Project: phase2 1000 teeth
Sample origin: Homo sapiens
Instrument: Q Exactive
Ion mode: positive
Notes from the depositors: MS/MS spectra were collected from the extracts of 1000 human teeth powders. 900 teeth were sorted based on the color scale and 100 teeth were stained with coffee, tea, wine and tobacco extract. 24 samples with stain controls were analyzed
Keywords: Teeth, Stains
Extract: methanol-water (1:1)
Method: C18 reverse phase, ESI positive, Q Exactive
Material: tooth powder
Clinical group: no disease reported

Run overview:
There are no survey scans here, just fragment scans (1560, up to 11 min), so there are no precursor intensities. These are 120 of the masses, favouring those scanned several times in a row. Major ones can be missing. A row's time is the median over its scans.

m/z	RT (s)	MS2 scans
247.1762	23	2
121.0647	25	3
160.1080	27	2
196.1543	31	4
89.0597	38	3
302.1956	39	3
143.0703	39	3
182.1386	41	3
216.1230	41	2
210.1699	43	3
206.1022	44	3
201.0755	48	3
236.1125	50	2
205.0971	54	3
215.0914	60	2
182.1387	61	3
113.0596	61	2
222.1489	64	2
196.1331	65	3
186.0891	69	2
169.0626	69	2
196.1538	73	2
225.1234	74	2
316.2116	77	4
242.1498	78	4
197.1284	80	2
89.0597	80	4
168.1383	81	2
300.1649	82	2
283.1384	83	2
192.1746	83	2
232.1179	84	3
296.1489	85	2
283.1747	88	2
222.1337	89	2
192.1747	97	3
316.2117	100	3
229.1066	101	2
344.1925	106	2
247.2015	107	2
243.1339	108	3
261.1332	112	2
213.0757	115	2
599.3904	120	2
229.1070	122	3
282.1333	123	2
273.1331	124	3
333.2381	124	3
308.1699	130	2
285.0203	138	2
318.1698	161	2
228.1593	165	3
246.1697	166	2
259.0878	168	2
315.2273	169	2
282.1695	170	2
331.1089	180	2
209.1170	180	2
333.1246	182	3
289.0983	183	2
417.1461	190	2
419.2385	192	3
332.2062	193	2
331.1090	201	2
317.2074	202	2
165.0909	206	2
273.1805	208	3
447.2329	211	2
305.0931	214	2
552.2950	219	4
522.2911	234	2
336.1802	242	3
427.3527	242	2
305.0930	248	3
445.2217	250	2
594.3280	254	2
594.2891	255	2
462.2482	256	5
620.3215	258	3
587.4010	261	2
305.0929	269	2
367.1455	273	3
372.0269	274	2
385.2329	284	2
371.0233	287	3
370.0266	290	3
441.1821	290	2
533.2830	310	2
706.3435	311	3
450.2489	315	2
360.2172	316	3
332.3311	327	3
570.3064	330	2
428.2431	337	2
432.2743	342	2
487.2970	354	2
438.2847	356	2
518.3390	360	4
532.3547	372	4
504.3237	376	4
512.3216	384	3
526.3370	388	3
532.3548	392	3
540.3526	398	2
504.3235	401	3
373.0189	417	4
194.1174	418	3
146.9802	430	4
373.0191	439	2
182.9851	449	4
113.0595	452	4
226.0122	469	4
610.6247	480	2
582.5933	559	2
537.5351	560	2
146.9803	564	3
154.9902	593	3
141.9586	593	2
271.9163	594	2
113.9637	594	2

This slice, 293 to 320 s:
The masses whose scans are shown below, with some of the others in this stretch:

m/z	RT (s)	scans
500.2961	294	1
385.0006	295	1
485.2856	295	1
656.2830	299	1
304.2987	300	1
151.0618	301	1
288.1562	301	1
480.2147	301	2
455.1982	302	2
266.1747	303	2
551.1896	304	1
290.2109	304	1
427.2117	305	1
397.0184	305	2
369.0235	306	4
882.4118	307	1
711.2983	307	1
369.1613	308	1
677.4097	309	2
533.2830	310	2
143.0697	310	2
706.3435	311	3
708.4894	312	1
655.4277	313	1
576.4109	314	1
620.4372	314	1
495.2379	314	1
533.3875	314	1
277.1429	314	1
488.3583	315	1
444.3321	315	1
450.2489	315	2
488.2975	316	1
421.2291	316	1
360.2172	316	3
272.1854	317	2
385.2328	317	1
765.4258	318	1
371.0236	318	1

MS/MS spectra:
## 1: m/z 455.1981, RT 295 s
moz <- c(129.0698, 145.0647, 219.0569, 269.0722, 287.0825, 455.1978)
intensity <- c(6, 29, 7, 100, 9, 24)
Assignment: By mass alone: 129.0698 C10H9+. Formula candidates: C26H32O5P+, score 0.39. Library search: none.

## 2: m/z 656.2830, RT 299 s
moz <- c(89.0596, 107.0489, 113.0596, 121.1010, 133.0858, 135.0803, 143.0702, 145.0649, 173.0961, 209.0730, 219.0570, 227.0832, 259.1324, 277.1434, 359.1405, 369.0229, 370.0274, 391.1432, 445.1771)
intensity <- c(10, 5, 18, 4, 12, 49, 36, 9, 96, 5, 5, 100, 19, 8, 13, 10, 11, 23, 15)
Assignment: By mass alone: 143.0702 C7H11O3+, 135.0803 C9H11O+, 133.0858 C6H13O3+, 113.0596 C6H9O2+, 89.0596 C4H9O2+. No formula scored well. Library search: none.

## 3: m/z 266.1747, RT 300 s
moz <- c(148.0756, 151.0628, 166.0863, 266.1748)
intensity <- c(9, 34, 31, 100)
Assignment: Ion C15H24NO3+, likely [M+H]+ of C15H23NO3; structure open. Confidence 1.00.
Fragment ions: 148.0756: C9H10NO+ | 151.0628: C8H9NO2+• | 166.0863: C9H12NO2+ | 266.1748: C15H24NO3+ (precursor)
Chance of each structure for C15H23NO3 [M+H]+: 2-butoxyethyl 4-(dimethylamino)benzoate, CCCCOCCOC(=O)c1ccc(N(C)C)cc1, p=0.46 | 6-hydroxyhexyl 4-(dimethylamino)benzoate, CN(C)c1ccc(C(=O)OCCCCCCO)cc1, p=0.23 | not listed, p=0.31

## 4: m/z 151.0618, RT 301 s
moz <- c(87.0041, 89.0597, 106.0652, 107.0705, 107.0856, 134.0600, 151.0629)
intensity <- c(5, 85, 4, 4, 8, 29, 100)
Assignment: By mass alone: 89.0597 C4H9O2+. Often a marker: 89.0597 (polyethylene glycol unit); isomers are possible. No formula scored well. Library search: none.

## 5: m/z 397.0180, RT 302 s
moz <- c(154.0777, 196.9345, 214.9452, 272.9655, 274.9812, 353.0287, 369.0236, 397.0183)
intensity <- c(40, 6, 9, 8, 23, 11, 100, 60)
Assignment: Mass differences fit CO to 369.0236, CO2 to 353.0287. Formula candidates: C19H14BrN2O3+, score 0.35. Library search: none.

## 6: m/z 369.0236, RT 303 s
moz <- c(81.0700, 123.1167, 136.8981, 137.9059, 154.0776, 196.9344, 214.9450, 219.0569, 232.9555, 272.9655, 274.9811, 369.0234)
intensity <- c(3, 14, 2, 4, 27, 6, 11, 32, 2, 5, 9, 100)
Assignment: Likely inorganic or metal-containing ion. A better scan would help confirm this. Confidence 0.78.

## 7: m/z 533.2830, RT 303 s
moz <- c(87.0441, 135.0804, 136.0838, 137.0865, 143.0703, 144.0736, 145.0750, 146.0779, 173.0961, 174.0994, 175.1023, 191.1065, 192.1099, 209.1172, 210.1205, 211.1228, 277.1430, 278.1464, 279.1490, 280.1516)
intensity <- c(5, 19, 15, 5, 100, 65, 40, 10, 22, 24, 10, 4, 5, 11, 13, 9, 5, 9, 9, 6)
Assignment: By mass alone: 143.0703 C7H11O3+, 135.0804 C9H11O+. No formula scored well. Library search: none.

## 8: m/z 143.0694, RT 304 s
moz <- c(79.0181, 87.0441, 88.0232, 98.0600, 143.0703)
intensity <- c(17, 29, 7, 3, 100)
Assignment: Ion C7H11O3+, likely [M+H]+ of C7H10O3; structure open. Confidence 0.71.
Fragment ions: 79.0181: C5H3O+ | 87.0441: C4H7O2+ loss of C3H4O | 143.0703: C7H11O3+ (precursor)
Chance of each structure for C7H10O3 [M+H]+: Glycidyl methacrylate, C=C(C)C(=O)OCC1CO1, p=0.25 | C#CCOC(=O)CC(C)O (in silico), p=0.13 | not listed, p=0.62

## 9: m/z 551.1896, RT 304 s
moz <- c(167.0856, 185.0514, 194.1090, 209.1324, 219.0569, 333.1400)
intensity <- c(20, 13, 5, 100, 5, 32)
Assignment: Formula candidates: C23H36O13P+, score 0.13. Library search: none.

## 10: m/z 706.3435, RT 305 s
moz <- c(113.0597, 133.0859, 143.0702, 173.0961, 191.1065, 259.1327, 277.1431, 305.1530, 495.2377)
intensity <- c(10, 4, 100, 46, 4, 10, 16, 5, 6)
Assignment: Ion C36H52NO13+, likely [M+NH4]+ of C36H48O13; structure open. Another ion of the same compound would help confirm this. Confidence 0.85.
Fragment ions: 113.0597: C6H9O2+ | 133.0859: C6H13O3+ | 143.0702: C7H11O3+ | 173.0961: C12H13O+ | 191.1065: C12H15O2+ | 259.1327: C16H19O3+ | 277.1431: C16H21O4+ | 305.1530: C21H21O2+ | 495.2377: C29H35O7+

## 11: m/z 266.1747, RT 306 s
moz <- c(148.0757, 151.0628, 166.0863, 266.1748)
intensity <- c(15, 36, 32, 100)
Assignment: Ion C15H24NO3+, likely [M+H]+ of C15H23NO3; structure open. Confidence 1.00. Class: Benzene and substituted derivatives.
Fragment ions: 148.0757: C9H10NO+ | 151.0628: C8H9NO2+• | 166.0863: C9H12NO2+ | 266.1748: C15H24NO3+ (precursor)
Chance of each structure for C15H23NO3 [M+H]+: 2-butoxyethyl 4-(dimethylamino)benzoate, CCCCOCCOC(=O)c1ccc(N(C)C)cc1, p=0.46 | 6-hydroxyhexyl 4-(dimethylamino)benzoate, CN(C)c1ccc(C(=O)OCCCCCCO)cc1, p=0.23 | not listed, p=0.31

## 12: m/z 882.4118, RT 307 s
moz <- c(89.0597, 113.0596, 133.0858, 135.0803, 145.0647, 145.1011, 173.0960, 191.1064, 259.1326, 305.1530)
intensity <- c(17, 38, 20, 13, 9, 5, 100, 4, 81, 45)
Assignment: Ion formula probably C43H64NO18+. Confidence 0.57.
Fragment ions: 89.0597: C4H9O2+ | 113.0596: C6H9O2+ | 133.0858: C6H13O3+ | 135.0803: C9H11O+ | 145.0647: C10H9O+ | 145.1011: C11H13+ | 173.0960: C12H13O+ | 191.1064: C12H15O2+ | 259.1326: C16H19O3+ | 305.1530: C21H21O2+

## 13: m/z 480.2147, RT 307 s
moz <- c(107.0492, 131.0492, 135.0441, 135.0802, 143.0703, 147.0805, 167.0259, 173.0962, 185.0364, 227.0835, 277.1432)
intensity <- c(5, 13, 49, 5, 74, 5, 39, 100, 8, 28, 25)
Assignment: Ion C25H35ClNO6+, likely [M+NH4]+ of C25H31ClO6; structure open. Confidence 0.97.
Fragment ions: 107.0492: C7H7O+ | 131.0492: C9H7O+ | 135.0441: C8H7O2+ | 135.0802: C9H11O+ | 143.0703: C7H11O3+ | 147.0805: C10H11O+ | 167.0259: C9H8ClO+ | 173.0962: C12H13O+ | 185.0364: C9H10ClO2+ | 227.0835: C12H16ClO2+ | 277.1432: C16H21O4+
Chance of each structure for C25H31ClO6 [M+NH4]+: C=C(C)C(=O)OCC(O)COc1ccc(C(C)(C)c2ccc(OCC(O)CCl)cc2)cc1 (in silico), p=0.22 | not listed, p=0.78

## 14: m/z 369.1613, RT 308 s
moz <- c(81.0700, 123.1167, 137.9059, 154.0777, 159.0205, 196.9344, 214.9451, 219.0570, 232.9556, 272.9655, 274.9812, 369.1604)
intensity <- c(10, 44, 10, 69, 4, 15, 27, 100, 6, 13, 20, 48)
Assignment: By mass alone: 123.1167 C9H15+, 81.0700 C6H9+. Formula candidates: C23H26ClO2+, score 0.46. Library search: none.

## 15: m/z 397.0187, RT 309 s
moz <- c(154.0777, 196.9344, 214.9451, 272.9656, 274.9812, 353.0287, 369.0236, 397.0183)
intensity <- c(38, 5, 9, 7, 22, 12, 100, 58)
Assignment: Mass differences fit CO to 369.0236, CO2 to 353.0287. Formula candidates: C16H15BrFN2O4+, score 0.09. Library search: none.

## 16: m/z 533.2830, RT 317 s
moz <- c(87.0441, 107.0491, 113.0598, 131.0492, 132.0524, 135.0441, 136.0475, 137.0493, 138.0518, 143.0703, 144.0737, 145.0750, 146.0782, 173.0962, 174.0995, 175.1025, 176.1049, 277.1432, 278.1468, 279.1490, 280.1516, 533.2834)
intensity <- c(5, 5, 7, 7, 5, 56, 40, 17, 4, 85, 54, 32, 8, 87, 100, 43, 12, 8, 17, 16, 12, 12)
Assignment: By mass alone: 143.0703 C7H11O3+, 113.0598 C6H9O2+, 107.0491 C7H7O+. No formula scored well. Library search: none.

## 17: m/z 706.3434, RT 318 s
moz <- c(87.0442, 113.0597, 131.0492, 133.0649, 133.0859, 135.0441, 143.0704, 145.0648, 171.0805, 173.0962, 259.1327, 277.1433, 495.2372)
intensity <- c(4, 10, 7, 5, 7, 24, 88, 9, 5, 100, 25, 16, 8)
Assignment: Ion formula probably C36H52NO13+. Another ion of the same compound would help confirm this. Confidence 0.52.
Fragment ions: 87.0442: C4H7O2+ | 113.0597: C6H9O2+ | 131.0492: C9H7O+ | 133.0649: C9H9O+ | 133.0859: C6H13O3+ | 135.0441: C8H7O2+ | 143.0704: C7H11O3+ | 145.0648: C10H9O+ | 171.0805: C12H11O+ | 173.0962: C12H13O+ | 259.1327: C16H19O3+ | 277.1433: C16H21O4+ | 495.2372: C29H35O7+

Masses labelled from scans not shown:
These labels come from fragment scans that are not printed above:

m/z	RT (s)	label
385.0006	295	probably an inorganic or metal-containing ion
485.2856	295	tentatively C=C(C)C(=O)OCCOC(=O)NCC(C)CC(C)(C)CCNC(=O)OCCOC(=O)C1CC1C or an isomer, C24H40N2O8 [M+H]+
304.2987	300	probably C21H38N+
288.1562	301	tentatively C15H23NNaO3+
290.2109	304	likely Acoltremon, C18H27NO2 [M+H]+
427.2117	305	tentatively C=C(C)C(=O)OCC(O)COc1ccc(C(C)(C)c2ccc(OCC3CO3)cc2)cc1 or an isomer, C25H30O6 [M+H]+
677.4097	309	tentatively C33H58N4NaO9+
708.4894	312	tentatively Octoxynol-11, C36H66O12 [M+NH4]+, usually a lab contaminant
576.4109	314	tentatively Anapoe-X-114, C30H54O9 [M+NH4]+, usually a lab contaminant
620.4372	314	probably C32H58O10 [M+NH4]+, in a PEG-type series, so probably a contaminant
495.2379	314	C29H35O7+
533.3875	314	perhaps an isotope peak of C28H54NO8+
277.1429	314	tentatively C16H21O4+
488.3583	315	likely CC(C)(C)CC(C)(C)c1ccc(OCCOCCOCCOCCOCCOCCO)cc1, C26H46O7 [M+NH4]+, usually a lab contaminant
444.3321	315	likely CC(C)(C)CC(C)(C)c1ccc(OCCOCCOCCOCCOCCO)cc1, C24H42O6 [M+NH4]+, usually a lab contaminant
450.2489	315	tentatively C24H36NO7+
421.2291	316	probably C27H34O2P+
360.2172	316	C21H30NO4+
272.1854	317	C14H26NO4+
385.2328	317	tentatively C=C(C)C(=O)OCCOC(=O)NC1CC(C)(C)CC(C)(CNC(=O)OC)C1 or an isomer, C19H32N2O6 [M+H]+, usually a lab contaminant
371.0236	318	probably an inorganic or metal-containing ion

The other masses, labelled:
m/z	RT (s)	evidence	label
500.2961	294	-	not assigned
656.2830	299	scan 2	not assigned
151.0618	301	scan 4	not assigned
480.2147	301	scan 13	probably C25H31ClO6 [M+NH4]+
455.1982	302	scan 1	not assigned
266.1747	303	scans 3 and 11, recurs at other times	probably C15H23NO3 [M+H]+ (perhaps background, or a peak's tail)
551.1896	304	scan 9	not assigned
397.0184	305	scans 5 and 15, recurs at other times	not assigned (perhaps background, or a peak's tail)
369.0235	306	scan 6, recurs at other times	probably an inorganic or metal-containing ion (perhaps background, or a peak's tail)
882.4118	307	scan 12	tentatively C43H64NO18+
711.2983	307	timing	probably [M+Na]+ of the molecule that gives 706.3435 (C36H48O13)
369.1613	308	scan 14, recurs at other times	not assigned (perhaps background, or a peak's tail)
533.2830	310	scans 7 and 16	not assigned
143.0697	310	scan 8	probably C7H10O3 [M+H]+
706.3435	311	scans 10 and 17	probably C36H48O13 [M+NH4]+
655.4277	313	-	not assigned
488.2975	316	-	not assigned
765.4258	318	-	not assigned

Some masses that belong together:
- At 311 s, 2 masses probably come from one molecule, C36H48O13: 706.3435 [M+NH4]+ and 711.2983 [M+Na]+.